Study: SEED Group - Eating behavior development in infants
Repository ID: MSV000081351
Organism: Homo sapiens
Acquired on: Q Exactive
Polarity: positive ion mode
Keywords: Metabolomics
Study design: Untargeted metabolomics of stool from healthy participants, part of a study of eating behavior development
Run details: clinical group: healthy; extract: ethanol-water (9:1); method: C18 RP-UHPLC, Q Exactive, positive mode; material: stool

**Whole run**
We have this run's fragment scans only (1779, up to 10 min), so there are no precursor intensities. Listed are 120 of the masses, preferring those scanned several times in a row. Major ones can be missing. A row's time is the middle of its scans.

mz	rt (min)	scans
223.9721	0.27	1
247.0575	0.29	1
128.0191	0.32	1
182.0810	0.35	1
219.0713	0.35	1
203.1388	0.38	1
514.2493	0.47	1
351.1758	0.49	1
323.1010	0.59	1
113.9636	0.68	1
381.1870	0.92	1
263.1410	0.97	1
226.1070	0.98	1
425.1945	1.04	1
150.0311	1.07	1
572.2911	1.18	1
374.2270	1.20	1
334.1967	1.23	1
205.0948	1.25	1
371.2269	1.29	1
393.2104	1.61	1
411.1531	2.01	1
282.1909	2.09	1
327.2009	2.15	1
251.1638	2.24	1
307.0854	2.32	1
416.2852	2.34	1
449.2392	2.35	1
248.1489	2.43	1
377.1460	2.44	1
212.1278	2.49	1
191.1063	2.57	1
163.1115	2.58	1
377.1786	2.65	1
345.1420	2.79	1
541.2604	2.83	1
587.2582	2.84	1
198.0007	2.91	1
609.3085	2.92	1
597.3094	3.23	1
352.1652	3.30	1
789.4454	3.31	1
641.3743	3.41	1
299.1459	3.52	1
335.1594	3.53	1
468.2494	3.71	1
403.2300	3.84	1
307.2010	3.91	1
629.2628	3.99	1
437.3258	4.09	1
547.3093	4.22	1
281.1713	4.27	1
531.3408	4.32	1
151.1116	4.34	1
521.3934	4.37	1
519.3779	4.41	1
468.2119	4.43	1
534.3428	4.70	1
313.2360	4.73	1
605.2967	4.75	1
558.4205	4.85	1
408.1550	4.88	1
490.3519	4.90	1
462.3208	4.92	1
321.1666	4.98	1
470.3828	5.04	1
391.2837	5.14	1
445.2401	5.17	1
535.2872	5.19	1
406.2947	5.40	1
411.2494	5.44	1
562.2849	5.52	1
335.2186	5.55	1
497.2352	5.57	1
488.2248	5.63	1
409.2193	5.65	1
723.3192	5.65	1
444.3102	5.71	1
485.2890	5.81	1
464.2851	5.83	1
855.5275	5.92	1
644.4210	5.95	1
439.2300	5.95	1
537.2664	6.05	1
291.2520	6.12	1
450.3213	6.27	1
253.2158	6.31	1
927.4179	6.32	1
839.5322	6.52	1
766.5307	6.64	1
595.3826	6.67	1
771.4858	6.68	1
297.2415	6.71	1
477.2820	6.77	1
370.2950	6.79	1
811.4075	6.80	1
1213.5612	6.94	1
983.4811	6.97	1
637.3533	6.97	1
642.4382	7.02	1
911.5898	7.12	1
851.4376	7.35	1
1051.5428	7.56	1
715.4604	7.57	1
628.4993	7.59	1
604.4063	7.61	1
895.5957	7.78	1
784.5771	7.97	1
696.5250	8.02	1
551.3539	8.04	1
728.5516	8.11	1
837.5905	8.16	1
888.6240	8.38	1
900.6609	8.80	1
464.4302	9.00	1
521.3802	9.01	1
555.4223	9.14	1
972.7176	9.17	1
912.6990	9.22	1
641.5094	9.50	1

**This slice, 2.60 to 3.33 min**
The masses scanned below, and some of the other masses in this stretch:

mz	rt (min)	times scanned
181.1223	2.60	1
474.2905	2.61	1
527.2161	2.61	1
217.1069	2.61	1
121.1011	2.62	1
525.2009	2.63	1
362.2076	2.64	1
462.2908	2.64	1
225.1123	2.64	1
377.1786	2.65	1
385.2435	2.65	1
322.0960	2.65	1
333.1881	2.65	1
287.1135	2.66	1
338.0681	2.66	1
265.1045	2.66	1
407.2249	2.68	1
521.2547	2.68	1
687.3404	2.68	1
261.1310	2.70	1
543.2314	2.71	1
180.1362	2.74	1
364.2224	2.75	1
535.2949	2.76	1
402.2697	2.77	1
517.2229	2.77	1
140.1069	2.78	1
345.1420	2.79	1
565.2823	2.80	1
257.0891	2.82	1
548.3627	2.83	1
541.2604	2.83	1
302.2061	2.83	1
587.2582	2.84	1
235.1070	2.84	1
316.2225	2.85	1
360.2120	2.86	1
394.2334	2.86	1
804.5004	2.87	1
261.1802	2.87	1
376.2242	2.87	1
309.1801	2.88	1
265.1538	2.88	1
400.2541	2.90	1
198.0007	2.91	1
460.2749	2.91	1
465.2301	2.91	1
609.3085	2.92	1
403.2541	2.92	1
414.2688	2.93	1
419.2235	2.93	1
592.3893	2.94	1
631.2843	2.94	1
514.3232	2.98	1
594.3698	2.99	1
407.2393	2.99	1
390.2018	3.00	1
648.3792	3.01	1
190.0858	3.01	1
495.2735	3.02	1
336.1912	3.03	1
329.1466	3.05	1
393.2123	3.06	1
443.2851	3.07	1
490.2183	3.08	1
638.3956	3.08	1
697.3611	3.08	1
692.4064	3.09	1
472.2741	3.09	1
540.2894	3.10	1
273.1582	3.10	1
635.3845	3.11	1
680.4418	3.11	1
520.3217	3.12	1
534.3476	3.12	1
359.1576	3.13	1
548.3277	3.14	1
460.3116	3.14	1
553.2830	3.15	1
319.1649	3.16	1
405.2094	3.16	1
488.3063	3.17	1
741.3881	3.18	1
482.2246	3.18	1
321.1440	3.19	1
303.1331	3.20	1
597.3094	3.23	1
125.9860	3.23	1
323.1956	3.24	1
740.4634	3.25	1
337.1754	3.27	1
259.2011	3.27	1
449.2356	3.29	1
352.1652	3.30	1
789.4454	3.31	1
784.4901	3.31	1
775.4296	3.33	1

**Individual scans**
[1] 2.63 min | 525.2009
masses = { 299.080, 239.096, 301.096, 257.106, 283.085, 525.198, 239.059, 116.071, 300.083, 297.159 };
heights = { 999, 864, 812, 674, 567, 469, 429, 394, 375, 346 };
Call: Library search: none. No formula scored well. Small ions: 116.071 C5H10NO2+.

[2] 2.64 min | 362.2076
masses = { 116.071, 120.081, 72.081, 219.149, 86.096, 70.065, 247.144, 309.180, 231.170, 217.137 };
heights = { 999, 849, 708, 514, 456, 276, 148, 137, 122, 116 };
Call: Tentatively Val-Phe-Pro, CC(C)C(N)C(=O)NC(Cc1ccccc1)C(=O)N1CCCC1C(=O)O or a related isomer (C19H27N3O4, [M+H]+). Class: Carboxylic acids and derivatives.
Peak formulas, by exact mass:
m/z 70.065 C4H8N+
m/z 72.081 C4H10N+
m/z 86.096 C5H12N+
m/z 116.071 C5H10NO2+
m/z 120.081 C8H10N+
m/z 219.149 C13H19N2O+
m/z 231.170 C11H23N2O3+
m/z 247.144 C14H19N2O2+
m/z 309.180 C16H25N2O4+
Possible structures for C19H27N3O4 [M+H]+ (probability):
Val-Phe-Pro, CC(C)C(N)C(=O)NC(Cc1ccccc1)C(=O)N1CCCC1C(=O)O (0.43)
other (0.57)

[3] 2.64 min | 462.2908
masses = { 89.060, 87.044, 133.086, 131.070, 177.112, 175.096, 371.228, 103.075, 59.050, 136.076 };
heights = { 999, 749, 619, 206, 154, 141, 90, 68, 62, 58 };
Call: Tentatively OCCOCCOCCOCCOCCOCCOCCOCCOCCOCO or a related isomer (C19H40O11, [M+NH4]+).
Peak formulas, by exact mass:
m/z 59.050 C3H7O+
m/z 87.044 C4H7O2+
m/z 89.060 C4H9O2+
m/z 103.075 C5H11O2+
m/z 131.070 C6H11O3+
m/z 175.096 C8H15O4+
m/z 177.112 C8H17O4+
m/z 371.228 C16H35O9+

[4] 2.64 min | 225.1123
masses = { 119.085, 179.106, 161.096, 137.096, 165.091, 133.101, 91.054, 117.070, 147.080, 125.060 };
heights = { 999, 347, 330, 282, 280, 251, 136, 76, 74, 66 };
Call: C12H17O4+; most likely C12H16O4 as [M+H]+. No structure assigned.
Peak formulas, by exact mass:
m/z 91.054 C7H7+
m/z 117.070 C9H9+
m/z 119.085 C9H11+
m/z 125.060 C7H9O2+
m/z 137.096 C9H13O+
m/z 147.080 C10H11O+
m/z 161.096 C11H13O+
m/z 165.091 C10H13O2+
m/z 179.106 C11H15O2+

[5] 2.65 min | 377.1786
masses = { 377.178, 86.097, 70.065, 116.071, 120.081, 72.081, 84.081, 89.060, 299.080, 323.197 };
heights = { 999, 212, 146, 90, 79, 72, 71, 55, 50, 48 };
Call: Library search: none. No formula scored well. Small ions: 120.081 C8H10N+, 116.071 C5H10NO2+, 89.060 C4H9O2+, 86.097 C5H12N+, 84.081 C5H10N+, 72.081 C4H10N+, 70.065 C4H8N+. Commonly read as 120.081 (phenylalanine immonium), 89.060 (polyethylene glycol unit), 86.097 (leucine or isoleucine immonium), though other structures fit.

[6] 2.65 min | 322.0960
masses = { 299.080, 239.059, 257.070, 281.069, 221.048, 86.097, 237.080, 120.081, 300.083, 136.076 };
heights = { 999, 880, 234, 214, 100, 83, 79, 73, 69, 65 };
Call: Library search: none. No formula scored well. Small ions: 136.076 C8H10NO+, 120.081 C8H10N+, 86.097 C5H12N+.

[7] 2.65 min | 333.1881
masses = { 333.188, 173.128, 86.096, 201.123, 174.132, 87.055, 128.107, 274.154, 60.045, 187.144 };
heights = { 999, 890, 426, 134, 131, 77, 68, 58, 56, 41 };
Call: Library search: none. No formula scored well. Small ions: 128.107 C7H14NO+, 87.055 C3H7N2O+, 86.096 C5H12N+, 60.045 C2H6NO+. Commonly read as 86.096 (leucine or isoleucine immonium), though other structures fit.

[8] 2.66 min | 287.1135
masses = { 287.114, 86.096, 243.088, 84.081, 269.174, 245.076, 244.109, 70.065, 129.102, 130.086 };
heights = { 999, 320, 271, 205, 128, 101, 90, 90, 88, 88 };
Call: The ion is C14H15N4O3+.

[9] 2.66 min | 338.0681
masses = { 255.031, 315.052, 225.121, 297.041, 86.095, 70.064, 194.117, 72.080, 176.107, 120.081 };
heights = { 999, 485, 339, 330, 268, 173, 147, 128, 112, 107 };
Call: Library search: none. No formula scored well. Small ions: 120.081 C8H10N+, 72.080 C4H10N+, 70.064 C4H8N+. Commonly read as 70.064 (proline immonium), though other structures fit.

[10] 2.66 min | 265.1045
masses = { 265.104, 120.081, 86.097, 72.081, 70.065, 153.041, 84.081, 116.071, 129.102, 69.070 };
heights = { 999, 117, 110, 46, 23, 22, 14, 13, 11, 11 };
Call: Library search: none. No formula scored well. Small ions: 120.081 C8H10N+, 116.071 C5H10NO2+, 86.097 C5H12N+, 84.081 C5H10N+, 72.081 C4H10N+, 70.065 C4H8N+, 69.070 C5H9+. Commonly read as 120.081 (phenylalanine immonium), 86.097 (leucine or isoleucine immonium), 70.065 (proline immonium), though other structures fit.

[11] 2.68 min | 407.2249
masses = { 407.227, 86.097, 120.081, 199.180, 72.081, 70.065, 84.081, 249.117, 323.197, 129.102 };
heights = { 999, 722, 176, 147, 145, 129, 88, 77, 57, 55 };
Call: C18H32N4NaO5+; most likely C18H32N4O5 as [M+Na]+. No structure assigned. Another ion of the same compound would help confirm this.
Peak formulas, by exact mass:
m/z 70.065 C4H8N+
m/z 72.081 C4H10N+
m/z 84.081 C5H10N+
m/z 86.097 C5H12N+
m/z 120.081 C8H10N+
m/z 129.102 C6H13N2O+
m/z 199.180 C11H23N2O+
m/z 249.117 C6H18N4NaO5+
m/z 323.197 C17H27N2O4+
m/z 407.227 precursor

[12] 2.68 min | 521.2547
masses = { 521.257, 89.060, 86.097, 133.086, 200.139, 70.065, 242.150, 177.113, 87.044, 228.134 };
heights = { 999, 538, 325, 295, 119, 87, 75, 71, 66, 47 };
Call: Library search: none. No formula scored well. Small ions: 89.060 C4H9O2+, 87.044 C4H7O2+, 86.097 C5H12N+, 70.065 C4H8N+. Commonly read as 89.060 (polyethylene glycol unit), 86.097 (leucine or isoleucine immonium), 70.065 (proline immonium), though other structures fit.

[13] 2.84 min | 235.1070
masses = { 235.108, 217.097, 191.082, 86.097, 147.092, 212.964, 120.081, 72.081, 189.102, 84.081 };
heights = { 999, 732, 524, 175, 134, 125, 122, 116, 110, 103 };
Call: C12H15N2O3+; most likely C12H14N2O3 as [M+H]+. No structure assigned.
Peak formulas, by exact mass:
m/z 72.081 C4H10N+
m/z 84.081 C5H10N+
m/z 120.081 C8H10N+
m/z 147.092 C9H11N2+
m/z 189.102 C11H13N2O+
m/z 191.082 C10H11N2O2+
m/z 217.097 C12H13N2O2+
m/z 235.108 precursor
Possible structures for C12H14N2O3 [M+H]+ (probability):
4-(2-hydroxyethyl)-6,7-dimethyl-1H-quinoxaline-2,3-dione, Cc1cc2[nH]c(=O)c(=O)n(CCO)c2cc1C (0.32)
other (0.68)

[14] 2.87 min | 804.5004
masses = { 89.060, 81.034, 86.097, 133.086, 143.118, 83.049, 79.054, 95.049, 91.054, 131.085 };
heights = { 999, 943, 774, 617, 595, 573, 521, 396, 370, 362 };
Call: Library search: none. No formula scored well. Small ions: 131.085 C10H11+, 95.049 C6H7O+, 91.054 C7H7+, 89.060 C4H9O2+, 86.097 C5H12N+, 83.049 C5H7O+, 81.034 C5H5O+, 79.054 C6H7+. Commonly read as 91.054 (benzyl or tropylium), 89.060 (polyethylene glycol unit), 86.097 (leucine or isoleucine immonium), though other structures fit.

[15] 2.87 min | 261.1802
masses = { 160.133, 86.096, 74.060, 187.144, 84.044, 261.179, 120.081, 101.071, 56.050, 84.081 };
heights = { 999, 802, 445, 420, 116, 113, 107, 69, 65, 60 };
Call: Level 3: related to the [M+H]+ ion of Thr-Ile, CCC(C)C(NC(=O)C(N)C(C)O)C(=O)O, with +C2H4 (+28.0313 Da). Ion C12H25N2O4+, neutral C12H24N2O4. The link is tentative.
Peak formulas, by exact mass:
m/z 56.050 C3H6N+
m/z 74.060 C3H8NO+
m/z 84.044 C4H6NO+
m/z 84.081 C5H10N+
m/z 86.096 C5H12N+
m/z 101.071 C4H9N2O+
m/z 120.081 C8H10N+
m/z 160.133 C8H18NO2+
m/z 187.144 C9H19N2O2+
m/z 261.179 precursor

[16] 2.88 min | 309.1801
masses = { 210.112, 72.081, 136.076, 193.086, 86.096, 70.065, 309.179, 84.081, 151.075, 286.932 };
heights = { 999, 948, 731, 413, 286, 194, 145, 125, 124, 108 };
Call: C16H25N2O4+; most likely C16H24N2O4 as [M+H]+. No structure assigned. Class: Carboxylic acids and derivatives.
Peak formulas, by exact mass:
m/z 70.065 C4H8N+
m/z 72.081 C4H10N+
m/z 84.081 C5H10N+
m/z 86.096 C5H12N+
m/z 136.076 C8H10NO+
m/z 151.075 C9H11O2+
m/z 193.086 C11H13O3+
m/z 210.112 C11H16NO3+
m/z 309.179 precursor
Possible structures for C16H24N2O4 [M+H]+ (probability):
CCOC(=O)C(Cc1ccc(O)cc1)NC(=O)C(N)C(C)C (in silico) (0.20)
other (0.80)

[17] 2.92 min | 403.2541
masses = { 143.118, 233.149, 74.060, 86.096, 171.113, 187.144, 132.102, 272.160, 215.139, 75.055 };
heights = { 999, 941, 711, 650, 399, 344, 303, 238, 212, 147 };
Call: C18H35N4O6+; most likely C18H34N4O6 as [M+H]+. No structure assigned.
Peak formulas, by exact mass:
m/z 74.060 C3H8NO+
m/z 75.055 C2H7N2O+
m/z 86.096 C5H12N+
m/z 132.102 C6H14NO2+
m/z 143.118 C7H15N2O+
m/z 171.113 C8H15N2O2+
m/z 187.144 C9H19N2O2+
m/z 215.139 C10H19N2O3+
m/z 233.149 C10H21N2O4+
m/z 272.160 C12H22N3O4+

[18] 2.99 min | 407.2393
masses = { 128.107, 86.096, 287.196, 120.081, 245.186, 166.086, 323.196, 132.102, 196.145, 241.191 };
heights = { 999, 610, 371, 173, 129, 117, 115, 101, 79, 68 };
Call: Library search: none. Candidate ion formulas, none certain: C18H35N2O8+ 0.10. Losses from the precursor: C6H10O5 to 245.186. Small ions: 120.081 C8H10N+, 86.096 C5H12N+. Commonly read as 120.081 (phenylalanine immonium), 86.096 (leucine or isoleucine immonium), though other structures fit.

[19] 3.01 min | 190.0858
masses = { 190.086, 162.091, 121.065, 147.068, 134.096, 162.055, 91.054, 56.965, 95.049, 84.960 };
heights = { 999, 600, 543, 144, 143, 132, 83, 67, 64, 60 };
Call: The ion is C11H12NO2+.
Peak formulas, by exact mass:
m/z 91.054 C7H7+
m/z 95.049 C6H7O+
m/z 121.065 C8H9O+
m/z 134.096 C9H12N+
m/z 147.068 C9H9NO+•
m/z 162.055 C9H8NO2+
m/z 162.091 C10H12NO+
m/z 190.086 precursor

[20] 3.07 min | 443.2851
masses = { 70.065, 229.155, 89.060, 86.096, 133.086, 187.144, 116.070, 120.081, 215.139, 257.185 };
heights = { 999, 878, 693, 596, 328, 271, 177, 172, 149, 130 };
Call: C21H39N4O6+; most likely C21H38N4O6 as [M+H]+. No structure assigned.
Peak formulas, by exact mass:
m/z 70.065 C4H8N+
m/z 86.096 C5H12N+
m/z 116.070 C5H10NO2+
m/z 120.081 C8H10N+
m/z 187.144 C9H19N2O2+
m/z 215.139 C10H19N2O3+
m/z 229.155 C11H21N2O3+
m/z 257.185 C13H25N2O3+

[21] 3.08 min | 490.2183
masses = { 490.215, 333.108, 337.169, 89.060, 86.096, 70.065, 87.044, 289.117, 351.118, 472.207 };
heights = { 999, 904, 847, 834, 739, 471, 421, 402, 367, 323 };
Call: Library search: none. Candidate ion formulas, none certain: C24H32N3O8+ 0.45. Losses from the precursor: H2O to 472.207. Small ions: 89.060 C4H9O2+, 87.044 C4H7O2+, 86.096 C5H12N+, 70.065 C4H8N+. Commonly read as 89.060 (polyethylene glycol unit), 86.096 (leucine or isoleucine immonium), 70.065 (proline immonium), though other structures fit.

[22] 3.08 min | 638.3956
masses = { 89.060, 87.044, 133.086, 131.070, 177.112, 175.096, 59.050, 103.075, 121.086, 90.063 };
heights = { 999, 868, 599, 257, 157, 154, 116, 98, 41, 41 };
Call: C27H60NO15+; most likely C27H56O15 as [M+NH4]+. No structure assigned.
Peak formulas, by exact mass:
m/z 59.050 C3H7O+
m/z 87.044 C4H7O2+
m/z 89.060 C4H9O2+
m/z 103.075 C5H11O2+
m/z 121.086 C5H13O3+
m/z 131.070 C6H11O3+
m/z 175.096 C8H15O4+
m/z 177.112 C8H17O4+

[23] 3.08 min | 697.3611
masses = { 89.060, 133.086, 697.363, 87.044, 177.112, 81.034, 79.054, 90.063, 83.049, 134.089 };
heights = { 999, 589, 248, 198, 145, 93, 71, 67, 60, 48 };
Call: Ion formula probably C32H57O16+. This scan alone may not settle the call.
Peak formulas, by exact mass:
m/z 79.054 C6H7+
m/z 81.034 C5H5O+
m/z 83.049 C5H7O+
m/z 87.044 C4H7O2+
m/z 89.060 C4H9O2+
m/z 177.112 C8H17O4+
m/z 697.363 precursor

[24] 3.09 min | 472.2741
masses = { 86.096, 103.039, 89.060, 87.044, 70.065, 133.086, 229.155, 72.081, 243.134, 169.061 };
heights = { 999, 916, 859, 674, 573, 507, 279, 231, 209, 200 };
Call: Ion formula probably C20H42NO11+.
Peak formulas, by exact mass:
m/z 87.044 C4H7O2+
m/z 89.060 C4H9O2+
m/z 103.039 C4H7O3+

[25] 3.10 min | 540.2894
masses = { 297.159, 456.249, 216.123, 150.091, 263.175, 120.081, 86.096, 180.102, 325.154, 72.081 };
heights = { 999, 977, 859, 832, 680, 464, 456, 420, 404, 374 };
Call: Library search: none. No formula scored well. Small ions: 120.081 C8H10N+, 86.096 C5H12N+, 72.081 C4H10N+. Commonly read as 120.081 (phenylalanine immonium), 86.096 (leucine or isoleucine immonium), though other structures fit.

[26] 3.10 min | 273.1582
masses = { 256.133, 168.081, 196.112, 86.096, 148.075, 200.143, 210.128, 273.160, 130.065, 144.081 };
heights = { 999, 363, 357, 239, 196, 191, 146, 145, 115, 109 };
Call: C16H21N2O2+; most likely C16H20N2O2 as [M+H]+. No structure assigned.
Peak formulas, by exact mass:
m/z 86.096 C5H12N+
m/z 130.065 C9H8N+
m/z 144.081 C10H10N+
m/z 148.075 C9H10NO+
m/z 168.081 C12H10N+
m/z 196.112 C14H14N+
m/z 200.143 C14H18N+
m/z 210.128 C15H16N+
m/z 256.133 C16H18NO2+
m/z 273.160 precursor
Possible structures for C16H20N2O2 [M+H]+ (probability):
CCCCC1NC(C(=O)O)Cc2c1[nH]c1ccccc21 (0.46)
CC(C)CC1NC(C(=O)O)Cc2c1[nH]c1ccccc21 (0.16)
other (0.38)

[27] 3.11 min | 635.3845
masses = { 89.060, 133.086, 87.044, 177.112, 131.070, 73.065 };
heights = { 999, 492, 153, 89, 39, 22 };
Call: [M+H]+ of C28H58O15, probably HO-PEG14-OH, OCCOCCOCCOCCOCCOCCOCCOCCOCCOCCOCCOCCOCCOCCO. Class: Organooxygen compounds.
Peak formulas, by exact mass:
m/z 87.044 C4H7O2+
m/z 89.060 C4H9O2+ from *CCOCCO
m/z 177.112 C8H17O4+ from *CCOCCOCCOCCO
Possible structures for C28H58O15 [M+H]+ (probability):
HO-PEG14-OH, OCCOCCOCCOCCOCCOCCOCCOCCOCCOCCOCCOCCOCCOCCO (0.83)
other (0.17)

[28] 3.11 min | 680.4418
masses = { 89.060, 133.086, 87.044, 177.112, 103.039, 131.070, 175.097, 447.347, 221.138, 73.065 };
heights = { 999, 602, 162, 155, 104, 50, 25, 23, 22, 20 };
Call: C30H66NO15+; most likely C30H62O15 as [M+NH4]+. No structure assigned. Class: Organooxygen compounds.
Peak formulas, by exact mass:
m/z 87.044 C4H7O2+
m/z 89.060 C4H9O2+
m/z 103.039 C4H7O3+
m/z 131.070 C6H11O3+
m/z 177.112 C8H17O4+
Possible structures for C30H62O15 [M+NH4]+ (probability):
CCOCCOCCOCCOCCOCCOCCOCCOCCOCCOCCOCCOCCOCCOCCO (0.43)
OCCOCCOCCOCCOCCOCCOCCCCOCCOCCOCCOCCOCCOCCOCCO (0.17)
other (0.40)

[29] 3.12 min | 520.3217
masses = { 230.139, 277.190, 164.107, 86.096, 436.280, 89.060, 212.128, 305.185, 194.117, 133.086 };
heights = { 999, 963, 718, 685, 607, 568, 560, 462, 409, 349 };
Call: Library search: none. No formula scored well. Small ions: 89.060 C4H9O2+, 86.096 C5H12N+. Commonly read as 89.060 (polyethylene glycol unit), 86.096 (leucine or isoleucine immonium), though other structures fit.

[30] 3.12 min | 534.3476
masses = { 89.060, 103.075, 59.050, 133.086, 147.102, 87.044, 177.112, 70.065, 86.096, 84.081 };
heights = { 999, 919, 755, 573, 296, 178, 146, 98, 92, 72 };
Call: [M+NH4]+ of C23H48O12, probably COCCOCCOCCOCCOCCOCCOCCOCCOCCOCCOCCO. Class: Organooxygen compounds.
Peak formulas, by exact mass:
m/z 59.050 C3H7O+
m/z 87.044 C4H7O2+
m/z 89.060 C4H9O2+
m/z 103.075 C5H11O2+ from *CCOCCOC
m/z 147.102 C7H15O3+ from *CCOCCOCCOC
m/z 177.112 C8H17O4+
Possible structures for C23H48O12 [M+NH4]+ (probability):
COCCOCCOCCOCCOCCOCCOCCOCCOCCOCCOCCO (0.72)
other (0.28)

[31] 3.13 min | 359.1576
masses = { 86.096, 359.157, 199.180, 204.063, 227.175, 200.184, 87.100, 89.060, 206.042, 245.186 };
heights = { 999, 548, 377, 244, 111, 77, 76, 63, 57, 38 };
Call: C17H24N2NaO5+; most likely C17H24N2O5 as [M+Na]+. No structure assigned.
Peak formulas, by exact mass:
m/z 86.096 C5H12N+
m/z 204.063 C9H11NNaO3+
m/z 206.042 C8H9NNaO4+
m/z 359.157 precursor

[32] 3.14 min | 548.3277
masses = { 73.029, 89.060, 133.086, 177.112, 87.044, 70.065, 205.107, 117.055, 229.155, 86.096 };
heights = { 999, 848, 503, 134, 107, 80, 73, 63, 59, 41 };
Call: C23H50NO13+; most likely C23H46O13 as [M+NH4]+. No structure assigned. Class: Carboxylic acids and derivatives.
Peak formulas, by exact mass:
m/z 73.029 C3H5O2+
m/z 87.044 C4H7O2+
m/z 89.060 C4H9O2+
m/z 117.055 C5H9O3+
m/z 177.112 C8H17O4+
m/z 205.107 C9H17O5+
Possible structures for C23H46O13 [M+NH4]+ (probability):
O=COCCOCCOCCOCCOCCOCCOCCOCCOCCOCCOCCO (in silico) (0.20)
other (0.80)

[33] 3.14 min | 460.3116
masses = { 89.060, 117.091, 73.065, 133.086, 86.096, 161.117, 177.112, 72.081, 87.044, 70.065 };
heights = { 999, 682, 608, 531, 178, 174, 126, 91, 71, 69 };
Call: Comes out with scan 20, and the two masses fit one molecule, C21H38N4O6, as [M+H]+ there and [M+NH4]+ here. Going by this scan only: [M+NH4]+ of C20H42O10, probably PEG-10EO, CCOCCOCCOCCOCCOCCOCCOCCOCCOCCO. Class: Organooxygen compounds.
Peak formulas, by exact mass:
m/z 73.065 C4H9O+ from *CCOCC
m/z 87.044 C4H7O2+
m/z 89.060 C4H9O2+
m/z 117.091 C6H13O2+ from *CCOCCOCC
m/z 161.117 C8H17O3+ from *CCOCCOCCOCC
m/z 177.112 C8H17O4+
Possible structures for C20H42O10 [M+NH4]+ (probability):
PEG-10EO, CCOCCOCCOCCOCCOCCOCCOCCOCCOCCO (0.73)
other (0.27)

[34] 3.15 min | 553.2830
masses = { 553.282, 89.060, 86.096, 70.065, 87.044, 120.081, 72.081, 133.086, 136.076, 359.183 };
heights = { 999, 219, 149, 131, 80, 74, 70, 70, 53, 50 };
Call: Elutes with scan 32, and together they fit one molecule, C23H46O13, as [M+NH4]+ there and [M+Na]+ here. Without that clue: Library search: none. No formula scored well. Small ions: 136.076 C8H10NO+, 120.081 C8H10N+, 89.060 C4H9O2+, 87.044 C4H7O2+, 86.096 C5H12N+, 72.081 C4H10N+, 70.065 C4H8N+. Commonly read as 136.076 (tyrosine immonium), 120.081 (phenylalanine immonium), 89.060 (polyethylene glycol unit), though other structures fit.

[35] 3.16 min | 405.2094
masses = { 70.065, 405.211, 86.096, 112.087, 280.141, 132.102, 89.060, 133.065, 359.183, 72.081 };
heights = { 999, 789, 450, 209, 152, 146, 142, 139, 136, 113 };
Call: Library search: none. No formula scored well. Small ions: 89.060 C4H9O2+, 86.096 C5H12N+, 72.081 C4H10N+, 70.065 C4H8N+. Commonly read as 86.096 (leucine or isoleucine immonium), 70.065 (proline immonium), though other structures fit.

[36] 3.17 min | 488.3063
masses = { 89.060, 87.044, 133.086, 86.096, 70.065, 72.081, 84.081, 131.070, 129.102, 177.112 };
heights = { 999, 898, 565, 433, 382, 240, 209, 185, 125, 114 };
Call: Ion formula probably C21H46NO11+.
Peak formulas, by exact mass:
m/z 87.044 C4H7O2+
m/z 89.060 C4H9O2+
m/z 131.070 C6H11O3+
m/z 177.112 C8H17O4+

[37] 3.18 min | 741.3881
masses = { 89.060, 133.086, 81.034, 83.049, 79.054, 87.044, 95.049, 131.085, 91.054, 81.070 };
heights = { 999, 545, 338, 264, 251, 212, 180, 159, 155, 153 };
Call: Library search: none. No formula scored well. Small ions: 131.085 C10H11+, 91.054 C7H7+, 89.060 C4H9O2+, 87.044 C4H7O2+, 83.049 C5H7O+, 81.070 C6H9+, 81.034 C5H5O+, 79.054 C6H7+. Commonly read as 91.054 (benzyl or tropylium), 89.060 (polyethylene glycol unit), though other structures fit.

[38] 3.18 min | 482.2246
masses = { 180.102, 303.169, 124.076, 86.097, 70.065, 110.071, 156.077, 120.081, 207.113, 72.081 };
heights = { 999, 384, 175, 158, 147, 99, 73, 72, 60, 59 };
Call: Ion formula probably C24H33N3NaO6+. Another ion of the same compound would help confirm this.
Peak formulas, by exact mass:
m/z 70.065 C4H8N+
m/z 72.081 C4H10N+
m/z 86.097 C5H12N+
m/z 110.071 C5H8N3+
m/z 120.081 C8H10N+
m/z 124.076 C7H10NO+
m/z 156.077 C6H10N3O2+
m/z 180.102 C10H14NO2+
m/z 207.113 C11H15N2O2+

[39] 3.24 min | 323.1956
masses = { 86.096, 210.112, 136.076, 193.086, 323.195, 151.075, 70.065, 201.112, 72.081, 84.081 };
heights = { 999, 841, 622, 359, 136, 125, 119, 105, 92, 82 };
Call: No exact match. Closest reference: Ile-Tyr, CCC(C)C(N)C(=O)NC(Cc1ccc(O)cc1)C(=O)O ([M+H]+ 295.1652), shifted by +28.0313 (+C2H4). So [M+H]+ of C17H26N2O4. The scaffold is a hypothesis.
Peak formulas, by exact mass:
m/z 70.065 C4H8N+
m/z 84.081 C5H10N+
m/z 86.096 C5H12N+
m/z 136.076 C8H10NO+
m/z 151.075 C9H11O2+
m/z 193.086 C11H13O3+
m/z 210.112 C11H16NO3+
m/z 323.195 precursor

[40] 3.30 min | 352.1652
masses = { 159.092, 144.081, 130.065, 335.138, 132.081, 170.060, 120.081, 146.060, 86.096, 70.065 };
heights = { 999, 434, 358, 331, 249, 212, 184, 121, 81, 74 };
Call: C20H21N3O3, seen as [M+H]+. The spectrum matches Trp-Phe, NC(Cc1c[nH]c2ccccc12)C(=O)NC(Cc1ccccc1)C(=O)O (MSI level 2). Compound class: Organic acids and derivatives > Carboxylic acids and derivatives.
Peak formulas, by exact mass:
m/z 120.081 C8H10N+ phenylalanine immonium
m/z 130.065 C9H8N+ indolylmethyl (quinolinium)
m/z 132.081 C9H10N+ from *Cc1c[nH]c2ccccc12
m/z 144.081 C10H10N+
m/z 146.060 C9H8NO+
m/z 159.092 C10H11N2+ tryptophan immonium
m/z 170.060 C11H8NO+
m/z 335.138 C20H19N2O3+

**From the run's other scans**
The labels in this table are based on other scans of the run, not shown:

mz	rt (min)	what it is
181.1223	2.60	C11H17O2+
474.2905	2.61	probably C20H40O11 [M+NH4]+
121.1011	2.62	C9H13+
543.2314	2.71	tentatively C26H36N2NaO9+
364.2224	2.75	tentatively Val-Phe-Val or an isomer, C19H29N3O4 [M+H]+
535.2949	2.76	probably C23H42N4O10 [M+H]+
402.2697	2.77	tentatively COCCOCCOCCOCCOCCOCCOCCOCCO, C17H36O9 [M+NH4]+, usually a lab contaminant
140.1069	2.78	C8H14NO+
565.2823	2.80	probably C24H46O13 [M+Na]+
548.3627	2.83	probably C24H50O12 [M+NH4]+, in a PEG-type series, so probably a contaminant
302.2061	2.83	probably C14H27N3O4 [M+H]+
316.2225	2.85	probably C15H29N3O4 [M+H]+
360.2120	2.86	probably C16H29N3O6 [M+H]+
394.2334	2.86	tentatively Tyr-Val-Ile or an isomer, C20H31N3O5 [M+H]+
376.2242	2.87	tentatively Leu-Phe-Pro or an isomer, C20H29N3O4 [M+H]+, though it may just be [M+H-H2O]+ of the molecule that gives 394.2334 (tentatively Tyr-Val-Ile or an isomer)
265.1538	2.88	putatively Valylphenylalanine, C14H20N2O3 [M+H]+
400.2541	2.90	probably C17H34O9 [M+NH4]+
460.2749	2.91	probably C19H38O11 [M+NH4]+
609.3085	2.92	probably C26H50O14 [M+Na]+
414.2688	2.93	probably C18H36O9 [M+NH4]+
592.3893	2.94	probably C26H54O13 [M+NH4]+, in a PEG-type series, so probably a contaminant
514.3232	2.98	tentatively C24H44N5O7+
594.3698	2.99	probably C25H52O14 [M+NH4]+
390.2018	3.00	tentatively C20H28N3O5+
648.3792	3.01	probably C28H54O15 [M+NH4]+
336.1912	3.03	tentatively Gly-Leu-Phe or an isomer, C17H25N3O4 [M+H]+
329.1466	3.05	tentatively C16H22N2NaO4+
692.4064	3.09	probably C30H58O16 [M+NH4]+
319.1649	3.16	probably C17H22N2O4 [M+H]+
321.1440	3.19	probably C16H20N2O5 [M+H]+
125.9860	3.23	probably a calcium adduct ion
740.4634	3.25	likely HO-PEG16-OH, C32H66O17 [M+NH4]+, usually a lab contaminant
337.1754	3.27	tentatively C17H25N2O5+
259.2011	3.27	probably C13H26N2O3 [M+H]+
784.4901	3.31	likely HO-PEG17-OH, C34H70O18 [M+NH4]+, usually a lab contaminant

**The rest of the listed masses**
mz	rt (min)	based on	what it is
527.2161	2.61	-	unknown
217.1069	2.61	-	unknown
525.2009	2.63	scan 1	unknown
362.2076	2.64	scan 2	tentatively Val-Phe-Pro or an isomer, C19H27N3O4 [M+H]+
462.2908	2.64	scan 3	tentatively OCCOCCOCCOCCOCCOCCOCCOCCOCCOCO or an isomer, C19H40O11 [M+NH4]+, usually a lab contaminant
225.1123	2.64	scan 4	probably C12H16O4 [M+H]+
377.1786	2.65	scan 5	unknown
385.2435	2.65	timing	probably [M+H]+ of the molecule that gives 407.2249 (C18H32N4O5)
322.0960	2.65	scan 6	unknown
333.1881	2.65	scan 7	unknown
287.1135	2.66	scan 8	probably C14H15N4O3+
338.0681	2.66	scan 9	unknown
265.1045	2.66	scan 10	unknown
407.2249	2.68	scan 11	probably C18H32N4O5 [M+Na]+
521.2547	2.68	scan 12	unknown
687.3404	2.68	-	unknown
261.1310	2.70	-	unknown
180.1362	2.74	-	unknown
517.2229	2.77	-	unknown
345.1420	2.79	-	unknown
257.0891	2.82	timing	probably [M+Na]+ of the molecule that gives 235.1070 (C12H14N2O3)
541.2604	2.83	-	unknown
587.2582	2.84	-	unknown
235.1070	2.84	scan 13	probably C12H14N2O3 [M+H]+
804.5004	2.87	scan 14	unknown
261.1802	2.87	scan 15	probably C12H24N2O4 [M+H]+
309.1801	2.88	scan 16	probably C16H24N2O4 [M+H]+
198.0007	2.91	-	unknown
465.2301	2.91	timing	probably [M+Na]+ of the molecule that gives 460.2749 (C19H38O11)
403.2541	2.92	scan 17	probably C18H34N4O6 [M+H]+
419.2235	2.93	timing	probably [M+Na]+ of the molecule that gives 414.2688 (C18H36O9)
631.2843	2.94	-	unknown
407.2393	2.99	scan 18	unknown
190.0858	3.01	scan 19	C11H12NO2+
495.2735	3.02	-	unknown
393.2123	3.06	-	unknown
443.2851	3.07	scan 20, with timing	probably C21H38N4O6 [M+H]+, though it may just be [M+H]+ of the molecule that gives 460.3116 (likely PEG-10EO), usually a lab contaminant
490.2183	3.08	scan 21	unknown
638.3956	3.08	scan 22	probably C27H56O15 [M+NH4]+
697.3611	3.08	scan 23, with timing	tentatively C32H57O16+, though it may just be [M+Na]+ of the molecule that gives 692.4064 (C30H58O16)
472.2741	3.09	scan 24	tentatively C20H42NO11+
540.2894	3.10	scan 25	unknown
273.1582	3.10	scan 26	probably C16H20N2O2 [M+H]+
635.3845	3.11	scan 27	likely HO-PEG14-OH, C28H58O15 [M+H]+, usually a lab contaminant
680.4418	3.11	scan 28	probably C30H62O15 [M+NH4]+, in a PEG-type series, so probably a contaminant
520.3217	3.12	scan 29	unknown
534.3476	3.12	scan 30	likely COCCOCCOCCOCCOCCOCCOCCOCCOCCOCCOCCO, C23H48O12 [M+NH4]+, usually a lab contaminant
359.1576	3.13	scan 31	probably C17H24N2O5 [M+Na]+
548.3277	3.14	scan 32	probably C23H46O13 [M+NH4]+
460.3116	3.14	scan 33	likely PEG-10EO, C20H42O10 [M+NH4]+, usually a lab contaminant
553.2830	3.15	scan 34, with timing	probably [M+Na]+ of the molecule that gives 548.3277 (C23H46O13)
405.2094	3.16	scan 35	unknown
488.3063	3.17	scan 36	tentatively C21H46NO11+
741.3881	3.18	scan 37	unknown
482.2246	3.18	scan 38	tentatively C24H33N3NaO6+
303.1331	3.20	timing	probably [M+H-H2O]+ of the molecule that gives 321.1440 (C16H20N2O5)
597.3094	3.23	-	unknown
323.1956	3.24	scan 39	probably C17H26N2O4 [M+H]+
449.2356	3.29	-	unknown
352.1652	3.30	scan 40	putatively Trp-Phe, C20H21N3O3 [M+H]+
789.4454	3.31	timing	probably [M+Na]+ of the molecule that gives 784.4901 (likely HO-PEG17-OH), usually a lab contaminant
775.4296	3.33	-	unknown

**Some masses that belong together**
- At 2.68 min, 2 masses probably come from one molecule, C18H32N4O5: 407.2249 [M+Na]+ and 385.2435 [M+H]+.
- At 2.84 min, 2 masses probably come from one molecule, C12H14N2O3: 235.1070 [M+H]+ and 257.0891 [M+Na]+.
- At 2.91 min, 2 masses probably come from one molecule, C19H38O11: 460.2749 [M+NH4]+ and 465.2301 [M+Na]+.
- At 2.93 min, 2 masses probably come from one molecule, C18H36O9: 414.2688 [M+NH4]+ and 419.2235 [M+Na]+.
- At 3.14 min, 2 masses probably come from one molecule, C23H46O13: 548.3277 [M+NH4]+ and 553.2830 [M+Na]+.
- At 3.19 min, 2 masses probably come from one molecule, C16H20N2O5: 321.1440 [M+H]+ and 303.1331 [M+H-H2O]+.
- At 3.31 min, 2 masses probably come from one molecule, likely HO-PEG17-OH (C34H70O18), usually a lab contaminant: 784.4901 [M+NH4]+ and 789.4454 [M+Na]+.